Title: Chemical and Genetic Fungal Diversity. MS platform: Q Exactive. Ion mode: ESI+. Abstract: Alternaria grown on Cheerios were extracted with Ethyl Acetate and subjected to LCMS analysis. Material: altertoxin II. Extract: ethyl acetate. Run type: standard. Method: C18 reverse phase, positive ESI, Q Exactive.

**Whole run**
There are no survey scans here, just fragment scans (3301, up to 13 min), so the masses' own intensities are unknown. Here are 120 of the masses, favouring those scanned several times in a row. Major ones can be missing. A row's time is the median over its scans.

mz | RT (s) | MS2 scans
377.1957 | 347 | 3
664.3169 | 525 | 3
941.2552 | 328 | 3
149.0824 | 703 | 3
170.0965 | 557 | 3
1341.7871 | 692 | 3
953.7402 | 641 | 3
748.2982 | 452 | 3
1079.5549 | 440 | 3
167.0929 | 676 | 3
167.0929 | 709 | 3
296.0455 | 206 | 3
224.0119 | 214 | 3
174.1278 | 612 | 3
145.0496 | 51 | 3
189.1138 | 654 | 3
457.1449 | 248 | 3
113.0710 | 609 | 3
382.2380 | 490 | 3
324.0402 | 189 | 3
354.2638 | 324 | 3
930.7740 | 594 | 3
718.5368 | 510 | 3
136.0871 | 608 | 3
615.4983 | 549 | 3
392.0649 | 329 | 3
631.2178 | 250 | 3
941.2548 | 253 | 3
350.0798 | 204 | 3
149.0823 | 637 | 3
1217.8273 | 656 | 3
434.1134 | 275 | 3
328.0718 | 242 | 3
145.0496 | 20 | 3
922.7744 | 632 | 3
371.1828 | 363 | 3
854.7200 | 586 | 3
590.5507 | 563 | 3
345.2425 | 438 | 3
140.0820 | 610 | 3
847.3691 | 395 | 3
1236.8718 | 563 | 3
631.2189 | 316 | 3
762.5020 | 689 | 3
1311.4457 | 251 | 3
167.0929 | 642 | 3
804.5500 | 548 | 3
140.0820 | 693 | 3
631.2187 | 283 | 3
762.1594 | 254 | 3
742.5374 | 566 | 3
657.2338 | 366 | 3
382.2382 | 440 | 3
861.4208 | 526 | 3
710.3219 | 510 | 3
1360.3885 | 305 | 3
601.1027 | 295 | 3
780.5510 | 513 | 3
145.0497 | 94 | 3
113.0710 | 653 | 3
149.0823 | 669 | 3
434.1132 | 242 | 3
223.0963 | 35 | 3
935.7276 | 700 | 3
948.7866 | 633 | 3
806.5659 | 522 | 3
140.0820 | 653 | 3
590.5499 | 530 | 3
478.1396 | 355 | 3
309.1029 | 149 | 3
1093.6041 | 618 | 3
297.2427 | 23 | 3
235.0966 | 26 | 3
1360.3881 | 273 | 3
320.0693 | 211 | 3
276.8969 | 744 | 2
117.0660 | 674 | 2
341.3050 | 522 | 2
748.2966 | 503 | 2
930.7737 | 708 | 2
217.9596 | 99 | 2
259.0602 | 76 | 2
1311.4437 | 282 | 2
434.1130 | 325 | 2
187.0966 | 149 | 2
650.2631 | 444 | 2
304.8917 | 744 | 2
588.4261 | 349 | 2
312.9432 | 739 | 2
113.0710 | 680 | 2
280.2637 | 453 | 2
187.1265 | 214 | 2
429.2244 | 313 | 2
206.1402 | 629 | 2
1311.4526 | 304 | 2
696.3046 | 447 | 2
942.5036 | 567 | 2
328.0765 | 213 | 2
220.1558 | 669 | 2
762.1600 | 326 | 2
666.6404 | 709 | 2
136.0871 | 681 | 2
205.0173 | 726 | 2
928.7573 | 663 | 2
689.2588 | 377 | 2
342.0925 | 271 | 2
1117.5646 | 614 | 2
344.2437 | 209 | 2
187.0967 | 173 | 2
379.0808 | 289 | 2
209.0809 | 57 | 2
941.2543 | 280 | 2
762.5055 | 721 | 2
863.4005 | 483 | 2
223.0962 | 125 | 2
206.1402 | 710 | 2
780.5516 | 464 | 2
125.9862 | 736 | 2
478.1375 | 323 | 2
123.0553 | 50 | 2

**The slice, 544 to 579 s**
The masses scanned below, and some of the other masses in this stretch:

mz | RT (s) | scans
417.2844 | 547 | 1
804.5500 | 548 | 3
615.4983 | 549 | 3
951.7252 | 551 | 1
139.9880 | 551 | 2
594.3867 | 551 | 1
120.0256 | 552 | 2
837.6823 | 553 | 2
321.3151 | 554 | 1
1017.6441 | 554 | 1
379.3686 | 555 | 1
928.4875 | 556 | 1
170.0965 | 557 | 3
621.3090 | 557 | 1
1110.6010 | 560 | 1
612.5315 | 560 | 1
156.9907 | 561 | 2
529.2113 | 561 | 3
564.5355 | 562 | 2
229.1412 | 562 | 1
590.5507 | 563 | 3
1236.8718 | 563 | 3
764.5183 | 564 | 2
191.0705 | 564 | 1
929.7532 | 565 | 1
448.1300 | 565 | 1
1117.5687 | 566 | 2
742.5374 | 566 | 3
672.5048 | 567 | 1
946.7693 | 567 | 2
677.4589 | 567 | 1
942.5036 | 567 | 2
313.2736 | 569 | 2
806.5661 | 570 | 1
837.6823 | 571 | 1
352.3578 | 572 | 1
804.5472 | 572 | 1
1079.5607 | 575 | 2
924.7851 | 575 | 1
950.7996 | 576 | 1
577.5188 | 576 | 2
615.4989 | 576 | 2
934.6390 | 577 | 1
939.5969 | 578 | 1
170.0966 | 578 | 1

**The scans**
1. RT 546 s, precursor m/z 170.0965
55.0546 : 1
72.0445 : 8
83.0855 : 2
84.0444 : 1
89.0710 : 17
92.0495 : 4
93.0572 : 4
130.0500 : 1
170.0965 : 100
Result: Ion formula C12H12N+; adduct and structure open.

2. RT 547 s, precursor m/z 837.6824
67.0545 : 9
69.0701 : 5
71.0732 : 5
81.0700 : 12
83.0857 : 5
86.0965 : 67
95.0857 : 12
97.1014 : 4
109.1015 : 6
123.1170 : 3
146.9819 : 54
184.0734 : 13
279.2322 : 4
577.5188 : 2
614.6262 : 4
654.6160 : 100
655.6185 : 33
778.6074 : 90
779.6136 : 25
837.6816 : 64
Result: C47H95N2NaO6P+; most likely C47H95N2O6P as [M+Na]+. No structure assigned. A better scan would help confirm this.
Annotated peaks:
- 67.0545 = C5H7+
- 69.0701 = C5H9+
- 81.0700 = C6H9+
- 83.0857 = C6H11+
- 86.0965 = C5H12N+
- 95.0857 = C7H11+
- 109.1015 = C8H13+
- 146.9819 = C2H5NaO4P+
- 654.6160 = C42H81NNaO2+
- 778.6074 = C44H86NNaO6P+ loss of C3H9N
- 837.6816 = C47H95N2NaO6P+ (precursor)

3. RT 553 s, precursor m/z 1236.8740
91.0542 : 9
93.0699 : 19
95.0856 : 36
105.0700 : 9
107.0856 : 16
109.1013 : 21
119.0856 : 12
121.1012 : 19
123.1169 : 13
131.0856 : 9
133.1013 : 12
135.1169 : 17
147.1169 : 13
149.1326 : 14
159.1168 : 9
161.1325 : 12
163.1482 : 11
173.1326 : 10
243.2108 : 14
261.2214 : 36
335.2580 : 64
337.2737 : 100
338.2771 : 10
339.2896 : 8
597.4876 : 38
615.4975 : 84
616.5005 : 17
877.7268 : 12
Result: Fragments with one fitting formula: 173.1326 C13H17+, 163.1482 C12H19+, 161.1325 C12H17+, 159.1168 C12H15+, 149.1326 C11H17+, 147.1169 C11H15+, 135.1169 C10H15+, 133.1013 C10H13+, 131.0856 C10H11+, 123.1169 C9H15+, 121.1012 C9H13+, 119.0856 C9H11+, 109.1013 C8H13+, 107.0856 C8H11+, 105.0700 C8H9+, 95.0856 C7H11+, 93.0699 C7H9+, 91.0542 C7H7+. No formula scored well. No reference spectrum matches.

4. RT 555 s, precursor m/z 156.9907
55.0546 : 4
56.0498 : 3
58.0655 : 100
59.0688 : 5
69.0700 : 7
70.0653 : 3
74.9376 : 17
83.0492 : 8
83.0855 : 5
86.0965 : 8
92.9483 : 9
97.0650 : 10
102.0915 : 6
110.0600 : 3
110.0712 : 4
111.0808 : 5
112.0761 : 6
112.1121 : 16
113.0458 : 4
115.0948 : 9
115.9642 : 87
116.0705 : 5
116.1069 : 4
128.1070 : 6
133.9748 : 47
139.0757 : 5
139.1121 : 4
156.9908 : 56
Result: No formula scored well. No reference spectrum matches.

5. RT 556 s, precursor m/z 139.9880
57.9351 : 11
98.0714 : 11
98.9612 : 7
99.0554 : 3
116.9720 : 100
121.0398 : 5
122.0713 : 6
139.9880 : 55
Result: Reads as inorganic or metal-containing ion. A better scan would help confirm this.

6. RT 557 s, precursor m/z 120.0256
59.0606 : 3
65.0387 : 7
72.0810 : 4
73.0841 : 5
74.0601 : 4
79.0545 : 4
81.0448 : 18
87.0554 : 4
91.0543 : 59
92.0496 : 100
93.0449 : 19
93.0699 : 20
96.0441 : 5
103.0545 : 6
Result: No formula scored well. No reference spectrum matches.

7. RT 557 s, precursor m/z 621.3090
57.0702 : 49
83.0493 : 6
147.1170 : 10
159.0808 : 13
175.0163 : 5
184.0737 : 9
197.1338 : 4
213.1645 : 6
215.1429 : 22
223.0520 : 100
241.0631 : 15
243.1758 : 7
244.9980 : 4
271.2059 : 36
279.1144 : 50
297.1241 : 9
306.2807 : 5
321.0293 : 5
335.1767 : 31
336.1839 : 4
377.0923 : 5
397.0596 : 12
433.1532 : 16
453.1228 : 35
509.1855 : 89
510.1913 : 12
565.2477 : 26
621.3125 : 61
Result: C33H51O7P2+; most likely C33H50O7P2 as [M+H]+. No structure assigned. Likely class: Benzene and substituted derivatives.
Annotated peaks:
- 57.0702 = C4H9+
- 83.0493 = C5H7O+
- 147.1170 = C11H15+
- 159.0808 = C11H11O+
- 175.0163 = C6H8O4P+
- 213.1645 = C16H21+
- 215.1429 = C15H19O+
- 223.0520 = C11H12O3P+
- 241.0631 = C11H14O4P+
- 244.9980 = C5H11O7P2+
- 271.2059 = C19H27O+
- 279.1144 = C15H20O3P+
- 297.1241 = C15H22O4P+
- 321.0293 = C11H15O7P2+
- 335.1767 = C19H28O3P+
- 377.0923 = C15H23O7P2+
- 397.0596 = C17H19O7P2+
- 433.1532 = C19H31O7P2+
- 453.1228 = C21H27O7P2+
- 509.1855 = C25H35O7P2+
- 565.2477 = C29H43O7P2+ loss of C4H8
- 621.3125 = C33H51O7P2+ (precursor)

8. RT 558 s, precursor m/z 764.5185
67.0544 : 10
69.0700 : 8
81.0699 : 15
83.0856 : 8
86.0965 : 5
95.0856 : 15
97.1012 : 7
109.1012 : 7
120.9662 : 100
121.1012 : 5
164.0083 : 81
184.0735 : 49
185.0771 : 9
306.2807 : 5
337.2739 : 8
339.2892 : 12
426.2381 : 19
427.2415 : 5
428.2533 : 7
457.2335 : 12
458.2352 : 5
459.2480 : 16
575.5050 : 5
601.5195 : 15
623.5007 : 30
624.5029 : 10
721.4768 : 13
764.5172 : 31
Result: Ion formula probably C41H76NNaO8P+.
Annotated peaks:
- 67.0544 = C5H7+
- 69.0700 = C5H9+
- 81.0699 = C6H9+
- 83.0856 = C6H11+
- 86.0965 = C5H12N+
- 95.0856 = C7H11+
- 97.1012 = C7H13+
- 109.1012 = C8H13+
- 121.1012 = C9H13+
- 164.0083 = C2H8NNaO4P+
- 337.2739 = C21H37O3+
- 339.2892 = C21H39O3+
- 426.2381 = C20H38NNaO5P+
- 428.2533 = C20H40NNaO5P+
- 457.2335 = C21H39NaO7P+
- 459.2480 = C21H41NaO7P+
- 575.5050 = C37H67O4+
- 601.5195 = C39H69O4+
- 623.5007 = C39H68NaO4+
- 721.4768 = C39H71NaO8P+ loss of C2H5N
- 764.5172 = C41H76NNaO8P+ (precursor)

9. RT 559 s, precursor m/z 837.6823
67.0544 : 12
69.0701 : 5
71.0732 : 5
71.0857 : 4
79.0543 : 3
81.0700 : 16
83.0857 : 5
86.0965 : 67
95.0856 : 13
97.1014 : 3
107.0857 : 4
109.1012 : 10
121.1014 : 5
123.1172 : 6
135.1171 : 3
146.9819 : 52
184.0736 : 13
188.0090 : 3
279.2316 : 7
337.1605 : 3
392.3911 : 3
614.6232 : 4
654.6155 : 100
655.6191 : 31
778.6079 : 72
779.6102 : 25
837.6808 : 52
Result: C47H95N2NaO6P+; most likely C47H95N2O6P as [M+Na]+. No structure assigned. A better scan would help confirm this.
Annotated peaks:
- 67.0544 = C5H7+
- 69.0701 = C5H9+
- 81.0700 = C6H9+
- 83.0857 = C6H11+
- 86.0965 = C5H12N+
- 95.0856 = C7H11+
- 109.1012 = C8H13+
- 121.1014 = C9H13+
- 123.1172 = C9H15+
- 146.9819 = C2H5NaO4P+
- 279.2316 = C18H31O2+
- 654.6155 = C42H81NNaO2+
- 778.6079 = C44H86NNaO6P+ loss of C3H9N
- 837.6808 = C47H95N2NaO6P+ (precursor)

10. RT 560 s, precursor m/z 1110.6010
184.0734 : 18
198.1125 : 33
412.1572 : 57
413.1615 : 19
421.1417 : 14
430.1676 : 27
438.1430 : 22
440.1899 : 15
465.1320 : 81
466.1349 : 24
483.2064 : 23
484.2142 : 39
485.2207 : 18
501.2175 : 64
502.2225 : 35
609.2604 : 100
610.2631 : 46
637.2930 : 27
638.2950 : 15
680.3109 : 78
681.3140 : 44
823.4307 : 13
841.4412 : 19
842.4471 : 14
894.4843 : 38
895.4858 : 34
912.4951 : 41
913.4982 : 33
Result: No formula scored well. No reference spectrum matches.

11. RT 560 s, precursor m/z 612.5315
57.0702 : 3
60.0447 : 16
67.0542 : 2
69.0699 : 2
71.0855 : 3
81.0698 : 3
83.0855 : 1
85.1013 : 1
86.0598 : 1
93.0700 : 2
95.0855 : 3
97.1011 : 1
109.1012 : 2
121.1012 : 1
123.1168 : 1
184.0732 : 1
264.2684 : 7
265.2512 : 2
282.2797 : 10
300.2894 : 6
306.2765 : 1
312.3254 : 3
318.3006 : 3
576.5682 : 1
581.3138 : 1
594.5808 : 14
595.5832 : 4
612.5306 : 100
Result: Ion formula probably C38H71NNaO3+. Another ion of the same compound would help confirm this.
Annotated peaks:
- 57.0702 = C4H9+
- 60.0447 = C2H6NO+
- 67.0542 = C5H7+
- 69.0699 = C5H9+
- 71.0855 = C5H11+
- 81.0698 = C6H9+
- 83.0855 = C6H11+
- 85.1013 = C6H13+
- 93.0700 = C7H9+
- 95.0855 = C7H11+
- 97.1011 = C7H13+
- 109.1012 = C8H13+
- 121.1012 = C9H13+
- 123.1168 = C9H15+
- 264.2684 = C18H34N+
- 265.2512 = C16H34NaO+
- 282.2797 = C18H36NO+
- 300.2894 = C18H38NO2+
- 306.2765 = C18H37NNaO+
- 312.3254 = C20H42NO+
- 318.3006 = C18H40NO3+
- 612.5306 = C38H71NNaO3+ (precursor)

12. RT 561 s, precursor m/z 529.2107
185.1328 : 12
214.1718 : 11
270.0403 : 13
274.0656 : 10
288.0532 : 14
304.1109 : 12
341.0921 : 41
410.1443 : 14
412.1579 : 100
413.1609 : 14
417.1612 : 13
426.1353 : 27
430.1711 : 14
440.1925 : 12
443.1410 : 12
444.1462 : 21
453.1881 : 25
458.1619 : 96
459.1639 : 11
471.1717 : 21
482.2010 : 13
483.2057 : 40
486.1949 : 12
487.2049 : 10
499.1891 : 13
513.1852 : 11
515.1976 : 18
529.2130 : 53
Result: Precursor loses CH2O2 to 483.2057. No formula scored well. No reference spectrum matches.

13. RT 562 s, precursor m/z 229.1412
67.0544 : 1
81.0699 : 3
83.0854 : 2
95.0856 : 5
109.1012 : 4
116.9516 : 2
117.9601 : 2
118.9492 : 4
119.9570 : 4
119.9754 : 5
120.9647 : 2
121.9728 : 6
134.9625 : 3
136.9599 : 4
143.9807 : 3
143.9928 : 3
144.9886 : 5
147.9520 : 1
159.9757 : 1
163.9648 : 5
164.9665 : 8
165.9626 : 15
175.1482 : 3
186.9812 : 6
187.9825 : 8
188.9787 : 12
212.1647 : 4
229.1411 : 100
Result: No formula scored well. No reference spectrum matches.

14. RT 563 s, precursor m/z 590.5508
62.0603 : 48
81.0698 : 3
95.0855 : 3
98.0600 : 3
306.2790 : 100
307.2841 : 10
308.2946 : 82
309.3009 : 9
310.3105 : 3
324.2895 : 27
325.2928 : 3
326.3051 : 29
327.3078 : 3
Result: C38H72NO3+; most likely C38H71NO3 as [M+H]+. No structure assigned.
Annotated peaks:
- 62.0603 = C2H8NO+
- 306.2790 = C20H36NO+
- 308.2946 = C20H38NO+
- 324.2895 = C20H38NO2+
- 326.3051 = C20H40NO2+

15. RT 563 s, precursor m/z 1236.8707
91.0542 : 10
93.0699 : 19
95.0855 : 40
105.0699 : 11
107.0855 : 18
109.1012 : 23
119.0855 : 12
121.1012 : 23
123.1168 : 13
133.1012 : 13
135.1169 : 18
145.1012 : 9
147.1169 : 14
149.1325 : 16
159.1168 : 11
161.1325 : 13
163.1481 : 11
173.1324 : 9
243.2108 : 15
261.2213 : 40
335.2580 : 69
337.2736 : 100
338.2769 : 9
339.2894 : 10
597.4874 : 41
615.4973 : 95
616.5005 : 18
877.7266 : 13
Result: Fragments with one fitting formula: 173.1324 C13H17+, 163.1481 C12H19+, 161.1325 C12H17+, 159.1168 C12H15+, 149.1325 C11H17+, 147.1169 C11H15+, 145.1012 C11H13+, 135.1169 C10H15+, 133.1012 C10H13+, 123.1168 C9H15+, 121.1012 C9H13+, 119.0855 C9H11+, 109.1012 C8H13+, 107.0855 C8H11+, 105.0699 C8H9+, 95.0855 C7H11+, 93.0699 C7H9+, 91.0542 C7H7+. No formula scored well. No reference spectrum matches.

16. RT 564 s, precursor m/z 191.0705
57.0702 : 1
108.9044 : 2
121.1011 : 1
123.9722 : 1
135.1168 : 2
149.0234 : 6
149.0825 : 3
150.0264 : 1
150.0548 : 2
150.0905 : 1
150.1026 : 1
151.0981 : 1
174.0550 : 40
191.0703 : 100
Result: Likely calcium adduct ion: CaC5H15N2O3+. A better scan would help confirm this.

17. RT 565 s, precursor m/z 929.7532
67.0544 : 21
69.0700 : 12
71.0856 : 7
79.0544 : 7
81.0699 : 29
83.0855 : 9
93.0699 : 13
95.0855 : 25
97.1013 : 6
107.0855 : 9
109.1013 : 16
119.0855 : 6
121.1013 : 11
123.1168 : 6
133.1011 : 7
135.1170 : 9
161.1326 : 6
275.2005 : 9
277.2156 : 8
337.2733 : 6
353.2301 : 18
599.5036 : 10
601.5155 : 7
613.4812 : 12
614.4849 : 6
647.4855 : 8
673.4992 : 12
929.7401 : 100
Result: Ion formula probably C59H102NaO6+. A better scan would help confirm this.
Annotated peaks:
- 67.0544 = C5H7+
- 69.0700 = C5H9+
- 71.0856 = C5H11+
- 79.0544 = C6H7+
- 81.0699 = C6H9+
- 83.0855 = C6H11+
- 93.0699 = C7H9+
- 95.0855 = C7H11+
- 97.1013 = C7H13+
- 107.0855 = C8H11+
- 109.1013 = C8H13+
- 119.0855 = C9H11+
- 121.1013 = C9H13+
- 123.1168 = C9H15+
- 133.1011 = C10H13+
- 135.1170 = C10H15+
- 161.1326 = C12H17+
- 275.2005 = C18H27O2+
- 277.2156 = C18H29O2+
- 337.2733 = C21H37O3+
- 353.2301 = C18H34NaO5+
- 599.5036 = C39H67O4+
- 601.5155 = C37H70NaO4+

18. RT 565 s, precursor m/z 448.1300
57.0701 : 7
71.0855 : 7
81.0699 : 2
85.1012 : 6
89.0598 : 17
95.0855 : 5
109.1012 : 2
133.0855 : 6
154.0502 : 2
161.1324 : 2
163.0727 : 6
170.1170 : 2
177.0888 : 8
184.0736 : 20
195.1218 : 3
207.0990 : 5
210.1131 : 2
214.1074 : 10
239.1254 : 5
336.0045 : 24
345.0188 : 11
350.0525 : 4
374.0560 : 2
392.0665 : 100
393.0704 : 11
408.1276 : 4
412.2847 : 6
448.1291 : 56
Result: Precursor loses C4H8 to 392.0665. Fragments with one fitting formula: 89.0598 C4H9O2+, 85.1012 C6H13+, 71.0855 C5H11+, 57.0701 C4H9+. Ranked ion formulas (unconfirmed): C22H23N3NaO4S+, score 0.12. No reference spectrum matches.

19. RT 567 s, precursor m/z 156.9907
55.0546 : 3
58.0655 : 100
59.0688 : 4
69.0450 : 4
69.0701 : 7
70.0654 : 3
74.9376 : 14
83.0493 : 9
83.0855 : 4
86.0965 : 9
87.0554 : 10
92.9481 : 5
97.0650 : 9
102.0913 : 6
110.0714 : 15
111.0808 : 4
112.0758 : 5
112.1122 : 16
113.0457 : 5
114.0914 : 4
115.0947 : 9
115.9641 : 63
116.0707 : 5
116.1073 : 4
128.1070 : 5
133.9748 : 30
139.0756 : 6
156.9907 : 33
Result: No formula scored well. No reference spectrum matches.

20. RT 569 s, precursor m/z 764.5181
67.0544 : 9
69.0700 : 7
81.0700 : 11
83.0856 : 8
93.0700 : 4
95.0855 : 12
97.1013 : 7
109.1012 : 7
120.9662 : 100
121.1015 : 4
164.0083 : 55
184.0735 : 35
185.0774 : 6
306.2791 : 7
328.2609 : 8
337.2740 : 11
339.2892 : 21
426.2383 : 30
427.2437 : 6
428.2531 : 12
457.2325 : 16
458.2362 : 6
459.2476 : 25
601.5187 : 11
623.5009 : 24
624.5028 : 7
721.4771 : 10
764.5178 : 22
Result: Ion formula probably C41H76NNaO8P+.
Annotated peaks:
- 67.0544 = C5H7+
- 69.0700 = C5H9+
- 81.0700 = C6H9+
- 83.0856 = C6H11+
- 93.0700 = C7H9+
- 95.0855 = C7H11+
- 97.1013 = C7H13+
- 109.1012 = C8H13+
- 121.1015 = C9H13+
- 164.0083 = C2H8NNaO4P+
- 306.2791 = C20H36NO+
- 328.2609 = C20H35NNaO+
- 337.2740 = C21H37O3+
- 339.2892 = C21H39O3+
- 426.2383 = C20H38NNaO5P+
- 428.2531 = C20H40NNaO5P+
- 457.2325 = C21H39NaO7P+
- 459.2476 = C21H41NaO7P+
- 623.5009 = C39H68NaO4+
- 721.4771 = C39H71NaO8P+ loss of C2H5N
- 764.5178 = C41H76NNaO8P+ (precursor)

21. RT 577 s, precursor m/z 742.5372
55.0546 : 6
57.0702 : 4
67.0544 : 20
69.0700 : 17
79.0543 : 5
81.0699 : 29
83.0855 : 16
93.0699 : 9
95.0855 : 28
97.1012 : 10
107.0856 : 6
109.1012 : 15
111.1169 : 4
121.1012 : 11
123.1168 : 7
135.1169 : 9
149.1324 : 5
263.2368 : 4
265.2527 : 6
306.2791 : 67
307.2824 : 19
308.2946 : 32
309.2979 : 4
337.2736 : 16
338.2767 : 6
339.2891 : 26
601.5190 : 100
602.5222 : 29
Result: Lipid: PE 36:3 (C41H76NO8P, [M+H]+).
Annotated peaks:
- 55.0546 = C4H7+
- 57.0702 = C4H9+
- 67.0544 = C5H7+
- 69.0700 = C5H9+
- 79.0543 = C6H7+
- 81.0699 = C6H9+
- 83.0855 = C6H11+
- 93.0699 = C7H9+
- 95.0855 = C7H11+
- 97.1012 = C7H13+
- 107.0856 = C8H11+
- 109.1012 = C8H13+
- 111.1169 = C8H15+
- 121.1012 = C9H13+
- 123.1168 = C9H15+
- 135.1169 = C10H15+
- 149.1324 = C11H17+
- 265.2527 = C18H33O+
- 306.2791 = C20H36NO+
- 308.2946 = C20H38NO+
- 337.2736 = C21H37O3+
- 339.2891 = C21H39O3+
- 601.5190 = C39H69O4+

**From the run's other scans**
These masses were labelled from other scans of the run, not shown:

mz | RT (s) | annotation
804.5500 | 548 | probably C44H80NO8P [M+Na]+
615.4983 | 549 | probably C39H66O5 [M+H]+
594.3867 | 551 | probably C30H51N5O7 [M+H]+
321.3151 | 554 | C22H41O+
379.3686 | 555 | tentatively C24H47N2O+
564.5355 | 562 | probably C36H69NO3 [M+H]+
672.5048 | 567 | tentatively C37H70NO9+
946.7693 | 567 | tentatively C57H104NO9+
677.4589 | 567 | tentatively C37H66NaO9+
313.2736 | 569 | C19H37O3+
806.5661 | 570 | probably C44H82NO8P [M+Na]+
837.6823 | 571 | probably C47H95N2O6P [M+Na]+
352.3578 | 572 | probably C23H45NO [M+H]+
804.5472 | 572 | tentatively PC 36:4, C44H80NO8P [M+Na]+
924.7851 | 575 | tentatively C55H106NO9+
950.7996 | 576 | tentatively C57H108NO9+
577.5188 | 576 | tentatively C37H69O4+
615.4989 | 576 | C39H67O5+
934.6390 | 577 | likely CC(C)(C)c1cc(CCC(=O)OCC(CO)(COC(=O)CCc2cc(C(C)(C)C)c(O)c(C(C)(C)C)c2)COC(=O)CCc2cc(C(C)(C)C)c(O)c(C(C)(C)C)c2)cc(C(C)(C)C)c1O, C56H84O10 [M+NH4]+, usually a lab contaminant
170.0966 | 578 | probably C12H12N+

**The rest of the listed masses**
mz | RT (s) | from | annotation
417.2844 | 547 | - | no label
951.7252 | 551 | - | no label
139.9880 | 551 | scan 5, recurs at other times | probably an inorganic or metal-containing ion (perhaps background, or a peak's tail)
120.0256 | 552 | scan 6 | no label
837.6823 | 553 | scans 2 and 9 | probably C47H95N2O6P [M+Na]+
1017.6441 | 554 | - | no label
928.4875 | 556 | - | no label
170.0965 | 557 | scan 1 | probably C12H12N+
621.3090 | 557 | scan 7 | probably C33H50O7P2 [M+H]+
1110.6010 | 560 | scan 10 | no label
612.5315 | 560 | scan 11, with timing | probably [M+Na]+ of the molecule that gives 590.5507 (C38H71NO3)
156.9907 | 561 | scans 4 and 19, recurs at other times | no label (perhaps background, or a peak's tail)
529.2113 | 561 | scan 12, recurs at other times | no label (perhaps background, or a peak's tail)
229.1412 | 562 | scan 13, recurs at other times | no label (perhaps background, or a peak's tail)
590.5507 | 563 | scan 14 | probably C38H71NO3 [M+H]+
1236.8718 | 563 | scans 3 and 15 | no label
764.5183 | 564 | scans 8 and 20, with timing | probably [M+Na]+ of the molecule that gives 742.5374 (PE 36:3)
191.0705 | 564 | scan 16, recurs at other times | probably a calcium adduct ion (perhaps background, or a peak's tail)
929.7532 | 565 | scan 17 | tentatively C59H102NaO6+
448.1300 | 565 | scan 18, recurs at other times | no label (perhaps background, or a peak's tail)
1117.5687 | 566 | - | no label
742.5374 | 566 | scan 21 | PE 36:3, C41H76NO8P [M+H]+
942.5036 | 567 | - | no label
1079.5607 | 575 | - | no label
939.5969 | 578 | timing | probably [M+Na]+ of the molecule that gives 934.6390 (C56H84O10), usually a lab contaminant

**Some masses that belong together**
- At 563 s, 2 masses probably come from one molecule, C38H71NO3: 590.5507 [M+H]+ and 612.5315 [M+Na]+.
- At 566 s, 2 masses probably come from one molecule, PE 36:3 (C41H76NO8P): 742.5374 [M+H]+ and 764.5183 [M+Na]+.
- At 577 s, 2 masses probably come from one molecule, likely CC(C)(C)c1cc(CCC(=O)OCC(CO)(COC(=O)CCc2cc(C(C)(C)C)c(O)c(C(C)(C)C)c2)COC(=O)CCc2cc(C(C)(C)C)c(O)c(C(C)(C)C)c2)cc(C(C)(C)C)c1O (C56H84O10), usually a lab contaminant: 934.6390 [M+NH4]+ and 939.5969 [M+Na]+.